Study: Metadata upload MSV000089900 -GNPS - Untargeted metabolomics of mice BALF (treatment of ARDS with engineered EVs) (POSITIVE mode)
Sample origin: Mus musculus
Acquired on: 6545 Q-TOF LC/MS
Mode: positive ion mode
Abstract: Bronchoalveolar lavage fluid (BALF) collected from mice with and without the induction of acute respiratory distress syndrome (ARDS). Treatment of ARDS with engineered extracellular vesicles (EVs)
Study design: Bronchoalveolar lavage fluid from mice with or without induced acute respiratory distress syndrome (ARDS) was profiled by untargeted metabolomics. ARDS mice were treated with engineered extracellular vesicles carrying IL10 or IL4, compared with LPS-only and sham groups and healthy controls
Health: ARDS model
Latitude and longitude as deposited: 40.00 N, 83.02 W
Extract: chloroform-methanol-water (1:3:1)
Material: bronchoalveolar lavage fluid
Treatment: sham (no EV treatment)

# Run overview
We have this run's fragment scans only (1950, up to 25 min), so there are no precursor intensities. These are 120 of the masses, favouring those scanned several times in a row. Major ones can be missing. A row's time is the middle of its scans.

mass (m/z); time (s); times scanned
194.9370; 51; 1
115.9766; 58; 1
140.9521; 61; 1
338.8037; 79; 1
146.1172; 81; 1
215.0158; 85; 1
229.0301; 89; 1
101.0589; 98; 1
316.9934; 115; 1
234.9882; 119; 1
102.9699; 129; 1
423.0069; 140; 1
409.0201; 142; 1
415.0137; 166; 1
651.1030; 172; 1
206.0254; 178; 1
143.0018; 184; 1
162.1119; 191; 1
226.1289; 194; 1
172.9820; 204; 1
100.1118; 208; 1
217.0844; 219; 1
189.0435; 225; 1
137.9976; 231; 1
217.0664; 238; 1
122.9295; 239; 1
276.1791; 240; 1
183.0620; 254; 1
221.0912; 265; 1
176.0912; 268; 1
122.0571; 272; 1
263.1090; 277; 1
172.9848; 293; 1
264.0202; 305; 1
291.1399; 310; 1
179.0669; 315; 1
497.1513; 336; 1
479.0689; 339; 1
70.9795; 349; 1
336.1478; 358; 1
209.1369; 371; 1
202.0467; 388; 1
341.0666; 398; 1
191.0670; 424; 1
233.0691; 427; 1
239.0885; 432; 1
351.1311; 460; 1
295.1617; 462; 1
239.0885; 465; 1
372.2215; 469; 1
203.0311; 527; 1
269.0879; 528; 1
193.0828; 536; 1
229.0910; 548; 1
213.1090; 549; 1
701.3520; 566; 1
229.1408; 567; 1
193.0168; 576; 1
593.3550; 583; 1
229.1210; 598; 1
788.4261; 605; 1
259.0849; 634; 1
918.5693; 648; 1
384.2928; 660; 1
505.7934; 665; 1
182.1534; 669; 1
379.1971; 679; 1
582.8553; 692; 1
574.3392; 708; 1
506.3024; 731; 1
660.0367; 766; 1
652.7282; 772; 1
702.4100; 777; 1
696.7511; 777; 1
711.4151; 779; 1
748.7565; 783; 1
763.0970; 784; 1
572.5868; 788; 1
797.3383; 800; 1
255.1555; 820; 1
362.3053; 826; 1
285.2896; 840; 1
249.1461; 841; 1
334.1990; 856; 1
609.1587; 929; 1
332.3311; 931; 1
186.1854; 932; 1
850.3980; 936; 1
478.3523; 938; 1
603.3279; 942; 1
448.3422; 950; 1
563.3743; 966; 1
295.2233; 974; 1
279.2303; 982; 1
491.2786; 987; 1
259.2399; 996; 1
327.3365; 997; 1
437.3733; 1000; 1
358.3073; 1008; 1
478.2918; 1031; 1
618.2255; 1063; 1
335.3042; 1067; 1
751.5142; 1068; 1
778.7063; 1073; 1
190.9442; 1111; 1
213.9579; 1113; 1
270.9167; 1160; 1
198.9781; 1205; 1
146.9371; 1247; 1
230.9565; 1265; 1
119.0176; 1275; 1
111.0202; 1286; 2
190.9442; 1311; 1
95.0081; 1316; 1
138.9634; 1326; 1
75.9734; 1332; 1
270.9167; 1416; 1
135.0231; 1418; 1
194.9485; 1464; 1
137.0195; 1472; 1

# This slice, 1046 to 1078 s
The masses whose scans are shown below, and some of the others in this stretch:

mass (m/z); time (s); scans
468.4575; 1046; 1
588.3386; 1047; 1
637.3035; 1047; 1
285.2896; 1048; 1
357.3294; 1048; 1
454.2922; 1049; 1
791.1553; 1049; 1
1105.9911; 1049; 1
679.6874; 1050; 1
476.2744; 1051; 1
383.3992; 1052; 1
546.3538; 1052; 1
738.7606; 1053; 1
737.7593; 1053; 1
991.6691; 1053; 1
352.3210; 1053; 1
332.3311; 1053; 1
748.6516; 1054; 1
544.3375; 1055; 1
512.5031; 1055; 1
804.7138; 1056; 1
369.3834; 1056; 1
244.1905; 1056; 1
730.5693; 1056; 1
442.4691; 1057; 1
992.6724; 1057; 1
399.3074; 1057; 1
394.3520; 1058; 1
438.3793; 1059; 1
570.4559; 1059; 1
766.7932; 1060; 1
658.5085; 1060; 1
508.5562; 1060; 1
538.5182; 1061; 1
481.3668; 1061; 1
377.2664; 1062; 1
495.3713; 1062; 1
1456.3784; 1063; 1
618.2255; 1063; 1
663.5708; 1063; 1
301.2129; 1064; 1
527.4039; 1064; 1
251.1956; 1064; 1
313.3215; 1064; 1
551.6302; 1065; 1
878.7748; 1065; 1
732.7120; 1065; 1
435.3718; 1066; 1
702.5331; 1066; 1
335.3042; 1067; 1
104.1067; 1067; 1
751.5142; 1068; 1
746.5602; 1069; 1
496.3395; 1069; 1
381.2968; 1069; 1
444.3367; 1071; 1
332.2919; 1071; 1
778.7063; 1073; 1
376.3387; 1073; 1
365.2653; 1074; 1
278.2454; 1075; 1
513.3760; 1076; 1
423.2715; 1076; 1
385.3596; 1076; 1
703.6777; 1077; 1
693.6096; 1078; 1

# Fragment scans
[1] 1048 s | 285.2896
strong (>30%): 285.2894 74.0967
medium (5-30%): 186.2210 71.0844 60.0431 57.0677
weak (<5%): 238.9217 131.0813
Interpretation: Ion C17H37N2O+, likely [M+H]+ of C17H36N2O; structure open. Class: Organic carbonic acids and derivatives.
Assigned peaks: 60.0431 C2H6NO+; 71.0844 C5H11+; 74.0967 C4H12N+; 186.2210 C12H28N+; 285.2894 C17H37N2O+ (precursor)
Chance of each structure for C17H36N2O [M+H]+: 1-butyl-3-dodecylurea, CCCCCCCCCCCCNC(=O)NCCCC (0.19); none of these (0.81)

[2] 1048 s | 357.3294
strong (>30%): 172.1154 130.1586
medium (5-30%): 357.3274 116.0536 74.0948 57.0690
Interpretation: Ion C21H45N2S+, likely [M+H]+ of C21H44N2S; structure open. Class: Thioureas.
Assigned peaks: 57.0690 C4H9+; 130.1586 C8H20N+; 172.1154 C9H18NS+; 357.3274 C21H45N2S+ (precursor)
Chance of each structure for C21H44N2S [M+H]+: CCCCCCCCCCCCNC(=S)N(CCCC)CCCC (in silico) (0.22); none of these (0.78)

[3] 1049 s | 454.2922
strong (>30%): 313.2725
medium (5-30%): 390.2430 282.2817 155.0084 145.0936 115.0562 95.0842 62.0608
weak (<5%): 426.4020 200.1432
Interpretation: lysophosphatidylethanolamine; LPE 16:0; C21H44NO7P; [M+H]+.
Assigned peaks: 62.0608 C2H8NO+; 95.0842 C7H11+; 200.1432 C14H18N+; 313.2725 C19H37O3+

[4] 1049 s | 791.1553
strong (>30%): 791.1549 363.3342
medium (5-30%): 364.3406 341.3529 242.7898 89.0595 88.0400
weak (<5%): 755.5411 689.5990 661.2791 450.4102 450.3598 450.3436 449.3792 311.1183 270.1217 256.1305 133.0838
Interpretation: Unassigned.

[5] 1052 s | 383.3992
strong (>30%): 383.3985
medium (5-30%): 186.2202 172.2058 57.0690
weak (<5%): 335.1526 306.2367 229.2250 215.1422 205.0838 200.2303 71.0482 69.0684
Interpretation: The ion is C24H51N2O+.
Assigned peaks: 57.0690 C4H9+; 71.0482 C4H7O+; 172.2058 C11H26N+; 186.2202 C12H28N+; 229.2250 C13H29N2O+; 383.3985 C24H51N2O+ (precursor)

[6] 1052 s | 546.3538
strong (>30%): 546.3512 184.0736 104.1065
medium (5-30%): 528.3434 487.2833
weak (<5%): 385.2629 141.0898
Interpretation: Tentatively the lipid LPC 20:3 (C28H52NO7P, [M+H]+).
Assigned peaks: 104.1065 C5H14NO+; 141.0898 C8H13O2+; 184.0736 C5H15NO4P+; 487.2833 C25H44O7P+; 528.3434 C28H51NO6P+; 546.3512 C28H53NO7P+ (precursor)

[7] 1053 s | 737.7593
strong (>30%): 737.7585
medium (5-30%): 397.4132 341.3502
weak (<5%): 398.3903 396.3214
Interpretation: Best ion formula, uncertain: C46H97N4O2+. A better scan would help confirm this.
Assigned peaks: 341.3502 C21H45N2O+; 397.4132 C25H53N2O+; 398.3903 C29H50+•; 737.7585 C46H97N4O2+ (precursor)

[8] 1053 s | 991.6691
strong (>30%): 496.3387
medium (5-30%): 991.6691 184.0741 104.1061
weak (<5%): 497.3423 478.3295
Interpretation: The ion is C48H101N2O14P2+. Class: Glycerophospholipids.
Assigned peaks: 104.1061 C5H14NO+; 991.6691 C48H101N2O14P2+ (precursor)

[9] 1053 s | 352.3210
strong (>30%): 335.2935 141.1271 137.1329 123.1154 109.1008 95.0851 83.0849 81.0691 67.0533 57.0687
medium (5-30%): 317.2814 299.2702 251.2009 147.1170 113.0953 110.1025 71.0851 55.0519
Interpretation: Ion C22H42NO2+, likely [M+NH4]+ of C22H38O2; structure open. Class: Fatty Acyls.
Assigned peaks: 57.0687 C4H9+; 67.0533 C5H7+; 71.0851 C5H11+; 81.0691 C6H9+; 83.0849 C6H11+; 95.0851 C7H11+; 109.1008 C8H13+; 113.0953 C7H13O+; 123.1154 C9H15+; 137.1329 C10H17+; 141.1271 C9H17O+; 147.1170 C11H15+; 251.2009 C16H27O2+; 299.2702 C22H35+; 317.2814 C22H37O+; 335.2935 C22H39O2+

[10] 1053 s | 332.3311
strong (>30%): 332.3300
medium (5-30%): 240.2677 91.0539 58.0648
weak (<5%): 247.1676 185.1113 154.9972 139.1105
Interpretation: [M]+ of C23H42N: Benzyl-dimethyl-tetradecylammonium, CCCCCCCCCCCCCC[N+](C)(C)Cc1ccccc1, or an isomer much like it. Class: Benzene and substituted derivatives.
Assigned peaks: 58.0648 C3H8N+; 91.0539 C7H7+; 240.2677 C16H34N+; 332.3300 C23H42N+ (precursor)

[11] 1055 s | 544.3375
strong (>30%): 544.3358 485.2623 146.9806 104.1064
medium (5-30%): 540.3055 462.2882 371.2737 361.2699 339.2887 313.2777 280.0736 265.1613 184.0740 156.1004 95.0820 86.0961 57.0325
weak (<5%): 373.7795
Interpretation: [M+Na]+ of C26H52NO7P. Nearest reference: LPC 18:1; the fit is partial. The chain is known only by its carbons and double bonds. Belongs to lysophosphatidylcholine.
Assigned peaks: 86.0961 C5H12N+; 104.1064 C5H14NO+; 146.9806 C2H5NaO4P+; 339.2887 C21H39O3+; 485.2623 C23H43NaO7P+; 544.3358 C26H52NNaO7P+ (precursor)

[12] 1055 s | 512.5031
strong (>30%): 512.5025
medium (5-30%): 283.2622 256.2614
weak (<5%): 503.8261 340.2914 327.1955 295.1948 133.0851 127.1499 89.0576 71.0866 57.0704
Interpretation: The ion is C32H66NO3+.
Assigned peaks: 57.0704 C4H9+; 256.2614 C16H34NO+; 283.2622 C18H35O2+; 512.5025 C32H66NO3+ (precursor)

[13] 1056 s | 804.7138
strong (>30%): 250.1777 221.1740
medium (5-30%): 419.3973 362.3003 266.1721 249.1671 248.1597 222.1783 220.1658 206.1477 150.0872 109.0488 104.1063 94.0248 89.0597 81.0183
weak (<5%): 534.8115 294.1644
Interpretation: Unassigned.

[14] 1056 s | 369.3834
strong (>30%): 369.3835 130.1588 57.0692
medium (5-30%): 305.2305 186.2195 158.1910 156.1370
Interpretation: Ion C23H49N2O+, likely [M+H]+ of C23H48N2O; structure open. Class: Organic carbonic acids and derivatives. A better scan would help confirm this.
Assigned peaks: 57.0692 C4H9+; 130.1588 C8H20N+; 156.1370 C9H18NO+; 369.3835 C23H49N2O+ (precursor)
Chance of each structure for C23H48N2O [M+H]+: 1-decyl-3-dodecylurea, CCCCCCCCCCCCNC(=O)NCCCCCCCCCC (0.21); 1-octyl-3-tetradecylurea, CCCCCCCCCCCCCCNC(=O)NCCCCCCCC (0.08); none of these (0.71)

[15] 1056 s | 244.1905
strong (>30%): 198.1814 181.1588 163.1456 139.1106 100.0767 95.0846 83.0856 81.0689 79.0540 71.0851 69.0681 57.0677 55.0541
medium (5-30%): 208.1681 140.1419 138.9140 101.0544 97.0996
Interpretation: The ion is C13H26NO3+.
Assigned peaks: 55.0541 C4H7+; 71.0851 C5H11+; 79.0540 C6H7+; 81.0689 C6H9+; 83.0856 C6H11+; 95.0846 C7H11+; 139.1106 C9H15O+; 140.1419 C9H18N+; 181.1588 C12H21O+; 208.1681 C13H22NO+

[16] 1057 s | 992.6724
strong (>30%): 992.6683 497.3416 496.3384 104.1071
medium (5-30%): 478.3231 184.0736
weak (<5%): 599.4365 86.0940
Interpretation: The ion is C48H101N2O14P2+. The selected precursor is its M+1 isotope peak.

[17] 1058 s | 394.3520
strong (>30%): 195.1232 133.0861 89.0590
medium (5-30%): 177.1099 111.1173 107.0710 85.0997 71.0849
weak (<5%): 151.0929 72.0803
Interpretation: Ion C21H48NO5+, likely [M+NH4]+ of C21H44O5; structure open. Class: Organooxygen compounds.
Assigned peaks: 71.0849 C5H11+; 111.1173 C8H15+; 195.1232 C8H19O5+
Chance of each structure for C21H44O5 [M+NH4]+: 2-[2-[2-(2-tridecoxyethoxy)ethoxy]ethoxy]ethanol, CCCCCCCCCCCCCOCCOCCOCCOCCO (0.13); 2-[2-[2-(2-tridecan-7-yloxyethoxy)ethoxy]ethoxy]ethanol, CCCCCCC(CCCCCC)OCCOCCOCCOCCO (0.06); CCCCCCCCCCCC(C)OCCOCCOCCOCCO (in silico) (0.04); none of these (0.77)

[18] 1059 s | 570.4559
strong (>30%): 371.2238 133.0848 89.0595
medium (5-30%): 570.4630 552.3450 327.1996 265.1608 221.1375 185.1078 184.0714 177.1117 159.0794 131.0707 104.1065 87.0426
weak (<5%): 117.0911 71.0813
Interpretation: Ion C29H64NO9+, likely [M+NH4]+ of C29H60O9; structure open. Class: Organooxygen compounds.
Assigned peaks: 89.0595 C4H9O2+; 117.0911 C6H13O2+; 131.0707 C6H11O3+; 133.0848 C6H13O3+; 159.0794 C11H11O+; 177.1117 C8H17O4+; 221.1375 C10H21O5+; 327.1996 C14H31O8+; 371.2238 C16H35O9+
Chance of each structure for C29H60O9 [M+NH4]+: CCCCCCCCCCCC(C)OCCOCCOCCOCCOCCOCCOCCOCCO (0.26); CCCCCCCCCCCCCOCCOCCOCCOCCOCCOCCOCCOCCO (0.14); CCCCCCCCCCC(CC)OCCOCCOCCOCCOCCOCCOCCOCCO (in silico) (0.04); CCCCCCC(CCCCCC)OCCOCCOCCOCCOCCOCCOCCOCCO (in silico) (0.03); none of these (0.53)

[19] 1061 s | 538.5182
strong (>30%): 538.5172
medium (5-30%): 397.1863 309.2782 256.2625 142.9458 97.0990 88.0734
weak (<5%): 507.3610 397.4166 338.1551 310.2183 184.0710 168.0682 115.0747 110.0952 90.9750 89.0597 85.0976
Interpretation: Best ion formula, uncertain: C34H68NO3+.
Assigned peaks: 110.0952 C7H12N+; 115.0747 C6H11O2+; 256.2625 C16H34NO+; 309.2782 C20H37O2+; 538.5172 C34H68NO3+ (precursor)

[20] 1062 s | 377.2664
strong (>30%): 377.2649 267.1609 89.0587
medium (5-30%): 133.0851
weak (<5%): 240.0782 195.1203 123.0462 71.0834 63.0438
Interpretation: Best ion formula, uncertain: C21H38NaO4+. This ion alone may not settle the call.
Assigned peaks: 63.0438 C2H7O2+; 377.2649 C21H38NaO4+ (precursor)

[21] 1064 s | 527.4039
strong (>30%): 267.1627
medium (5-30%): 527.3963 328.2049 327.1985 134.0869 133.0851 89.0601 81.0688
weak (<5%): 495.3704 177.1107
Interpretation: Unknown.

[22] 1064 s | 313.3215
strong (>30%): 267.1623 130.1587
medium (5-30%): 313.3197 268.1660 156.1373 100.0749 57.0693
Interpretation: Ion C19H41N2O+, likely [M+H]+ of C19H40N2O; structure open. Class: Organic carbonic acids and derivatives.
Assigned peaks: 57.0693 C4H9+; 100.0749 C5H10NO+; 130.1587 C8H20N+; 156.1373 C9H18NO+; 313.3197 C19H41N2O+ (precursor)
Chance of each structure for C19H40N2O [M+H]+: 1,1-dibutyl-3-decylurea, CCCCCCCCCCNC(=O)N(CCCC)CCCC (0.28); none of these (0.72)

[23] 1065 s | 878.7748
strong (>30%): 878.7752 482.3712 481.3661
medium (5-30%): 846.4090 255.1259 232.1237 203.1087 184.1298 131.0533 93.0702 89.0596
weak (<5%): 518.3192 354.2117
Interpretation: No annotation.

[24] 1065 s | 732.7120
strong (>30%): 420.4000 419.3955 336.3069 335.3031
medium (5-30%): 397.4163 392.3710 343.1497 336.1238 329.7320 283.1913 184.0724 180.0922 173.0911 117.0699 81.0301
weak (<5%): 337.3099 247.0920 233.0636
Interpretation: Unknown.

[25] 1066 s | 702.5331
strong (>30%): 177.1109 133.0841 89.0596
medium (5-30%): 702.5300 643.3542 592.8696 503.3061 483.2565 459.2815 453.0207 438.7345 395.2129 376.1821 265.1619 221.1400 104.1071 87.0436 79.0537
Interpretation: Best ion formula, uncertain: C35H76NO12+.
Assigned peaks: 79.0537 C6H7+; 87.0436 C4H7O2+; 89.0596 C4H9O2+; 177.1109 C8H17O4+; 221.1400 C13H19NO2+•; 265.1619 C12H25O6+; 376.1821 C13H30NO11+; 503.3061 C22H47O12+; 702.5300 C35H76NO12+ (precursor)
Chance of each structure for C35H72O12 [M+NH4]+: CCCCCCCCCCCCCOCCOCCOCCOCCOCCOCCOCCOCCOCCOCCOCCO (0.22); CC(C)CCCCCCCCCCOCCOCCOCCOCCOCCOCCOCCOCCOCCOCCOCCO (0.05); none of these (0.73)

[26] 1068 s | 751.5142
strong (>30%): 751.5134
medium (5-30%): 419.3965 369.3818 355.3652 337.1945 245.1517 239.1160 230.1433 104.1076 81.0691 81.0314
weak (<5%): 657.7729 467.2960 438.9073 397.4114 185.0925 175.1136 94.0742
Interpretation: Best ion formula, uncertain: C37H76NaO13+. This ion alone may not settle the call.

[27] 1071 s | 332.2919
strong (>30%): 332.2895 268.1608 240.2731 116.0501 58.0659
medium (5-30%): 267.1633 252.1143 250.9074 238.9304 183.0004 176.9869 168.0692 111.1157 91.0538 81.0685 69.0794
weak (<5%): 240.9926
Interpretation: The ion is C20H39NNaO+. This ion alone may not settle the call.

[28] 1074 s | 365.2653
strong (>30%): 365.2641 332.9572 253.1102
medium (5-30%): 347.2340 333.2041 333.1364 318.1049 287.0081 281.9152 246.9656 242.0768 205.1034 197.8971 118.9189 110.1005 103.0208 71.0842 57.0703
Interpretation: No confident match or formula.

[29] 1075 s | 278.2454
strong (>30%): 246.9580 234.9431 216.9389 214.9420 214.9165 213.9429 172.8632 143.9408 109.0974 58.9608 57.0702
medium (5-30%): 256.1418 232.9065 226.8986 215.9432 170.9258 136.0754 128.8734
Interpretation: The ion is C16H33NNaO+. This ion alone may not settle the call. Much of the strong signal is not assigned to this ion.

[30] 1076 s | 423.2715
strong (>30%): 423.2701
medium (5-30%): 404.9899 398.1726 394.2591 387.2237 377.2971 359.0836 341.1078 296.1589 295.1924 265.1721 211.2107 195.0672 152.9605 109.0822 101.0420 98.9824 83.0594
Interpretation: No confident match or formula.

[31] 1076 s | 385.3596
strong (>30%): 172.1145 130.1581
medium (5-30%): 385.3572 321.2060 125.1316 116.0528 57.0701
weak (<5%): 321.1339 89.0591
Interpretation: No confident match or formula.

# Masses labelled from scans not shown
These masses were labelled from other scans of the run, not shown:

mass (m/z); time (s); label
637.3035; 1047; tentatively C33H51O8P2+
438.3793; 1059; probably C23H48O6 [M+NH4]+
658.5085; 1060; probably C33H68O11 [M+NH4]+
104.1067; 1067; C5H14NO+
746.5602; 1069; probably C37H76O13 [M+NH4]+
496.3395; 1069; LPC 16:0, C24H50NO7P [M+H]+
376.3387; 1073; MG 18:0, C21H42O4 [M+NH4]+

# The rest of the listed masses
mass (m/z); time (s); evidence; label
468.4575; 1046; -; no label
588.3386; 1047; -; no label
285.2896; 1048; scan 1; probably C17H36N2O [M+H]+
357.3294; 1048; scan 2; probably C21H44N2S [M+H]+
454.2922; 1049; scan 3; LPE 16:0, C21H44NO7P [M+H]+
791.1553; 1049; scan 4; no label
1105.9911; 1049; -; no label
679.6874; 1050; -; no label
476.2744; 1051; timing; probably [M+Na]+ of the molecule that gives 454.2922 (LPE 16:0)
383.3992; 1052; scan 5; C24H51N2O+
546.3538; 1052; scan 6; tentatively LPC 20:3, C28H52NO7P [M+H]+
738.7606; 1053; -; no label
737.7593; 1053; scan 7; tentatively C46H97N4O2+
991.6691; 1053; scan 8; C48H101N2O14P2+
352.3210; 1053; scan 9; probably C22H38O2 [M+NH4]+
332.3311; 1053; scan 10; Benzyl-dimethyl-tetradecylammonium or an isomer, C23H42N [M]+, usually a lab contaminant
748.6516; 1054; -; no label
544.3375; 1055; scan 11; tentatively LPC 18:1 or an isomer, C26H52NO7P [M+Na]+
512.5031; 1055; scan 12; C32H66NO3+
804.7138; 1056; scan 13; no label
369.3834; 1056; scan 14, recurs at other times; probably C23H48N2O [M+H]+ (perhaps background, or a peak's tail)
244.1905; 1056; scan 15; C13H26NO3+
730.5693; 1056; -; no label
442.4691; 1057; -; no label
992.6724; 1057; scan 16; perhaps an isotope peak of C48H101N2O14P2+
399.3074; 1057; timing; probably [M+Na]+ of the molecule that gives 394.3520 (C21H44O5)
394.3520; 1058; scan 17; probably C21H44O5 [M+NH4]+
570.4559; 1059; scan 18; probably C29H60O9 [M+NH4]+
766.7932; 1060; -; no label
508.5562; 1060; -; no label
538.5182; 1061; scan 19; tentatively C34H68NO3+
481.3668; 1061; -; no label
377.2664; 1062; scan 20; tentatively C21H38NaO4+
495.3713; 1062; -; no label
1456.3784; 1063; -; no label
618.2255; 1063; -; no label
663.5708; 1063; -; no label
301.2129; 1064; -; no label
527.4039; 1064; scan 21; no label
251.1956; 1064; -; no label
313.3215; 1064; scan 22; probably C19H40N2O [M+H]+
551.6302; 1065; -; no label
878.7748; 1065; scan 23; no label
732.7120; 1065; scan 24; no label
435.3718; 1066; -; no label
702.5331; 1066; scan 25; tentatively C35H76NO12+
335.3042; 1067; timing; probably [M+Na]+ of the molecule that gives 313.3215 (C19H40N2O)
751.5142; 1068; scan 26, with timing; probably [M+Na]+ of the molecule that gives 746.5602 (C37H76O13)
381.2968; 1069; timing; probably [M+Na]+ of the molecule that gives 376.3387 (MG 18:0)
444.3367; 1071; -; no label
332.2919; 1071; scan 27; probably C20H39NNaO+
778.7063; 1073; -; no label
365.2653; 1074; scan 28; no label
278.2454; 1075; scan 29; probably C16H33NNaO+ (the spectrum may be mixed)
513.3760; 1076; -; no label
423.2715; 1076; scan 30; no label
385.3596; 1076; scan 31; no label
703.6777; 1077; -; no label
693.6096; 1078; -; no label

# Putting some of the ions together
- At 1049 s, 2 masses probably come from one molecule, LPE 16:0 (C21H44NO7P): 454.2922 [M+H]+ and 476.2744 [M+Na]+.
- At 1058 s, 2 masses probably come from one molecule, C21H44O5: 394.3520 [M+NH4]+ and 399.3074 [M+Na]+.
- At 1064 s, 2 masses probably come from one molecule, C19H40N2O: 313.3215 [M+H]+ and 335.3042 [M+Na]+.
- At 1069 s, 2 masses probably come from one molecule, C37H76O13: 746.5602 [M+NH4]+ and 751.5142 [M+Na]+.
- At 1073 s, 2 masses probably come from one molecule, MG 18:0 (C21H42O4): 376.3387 [M+NH4]+ and 381.2968 [M+Na]+.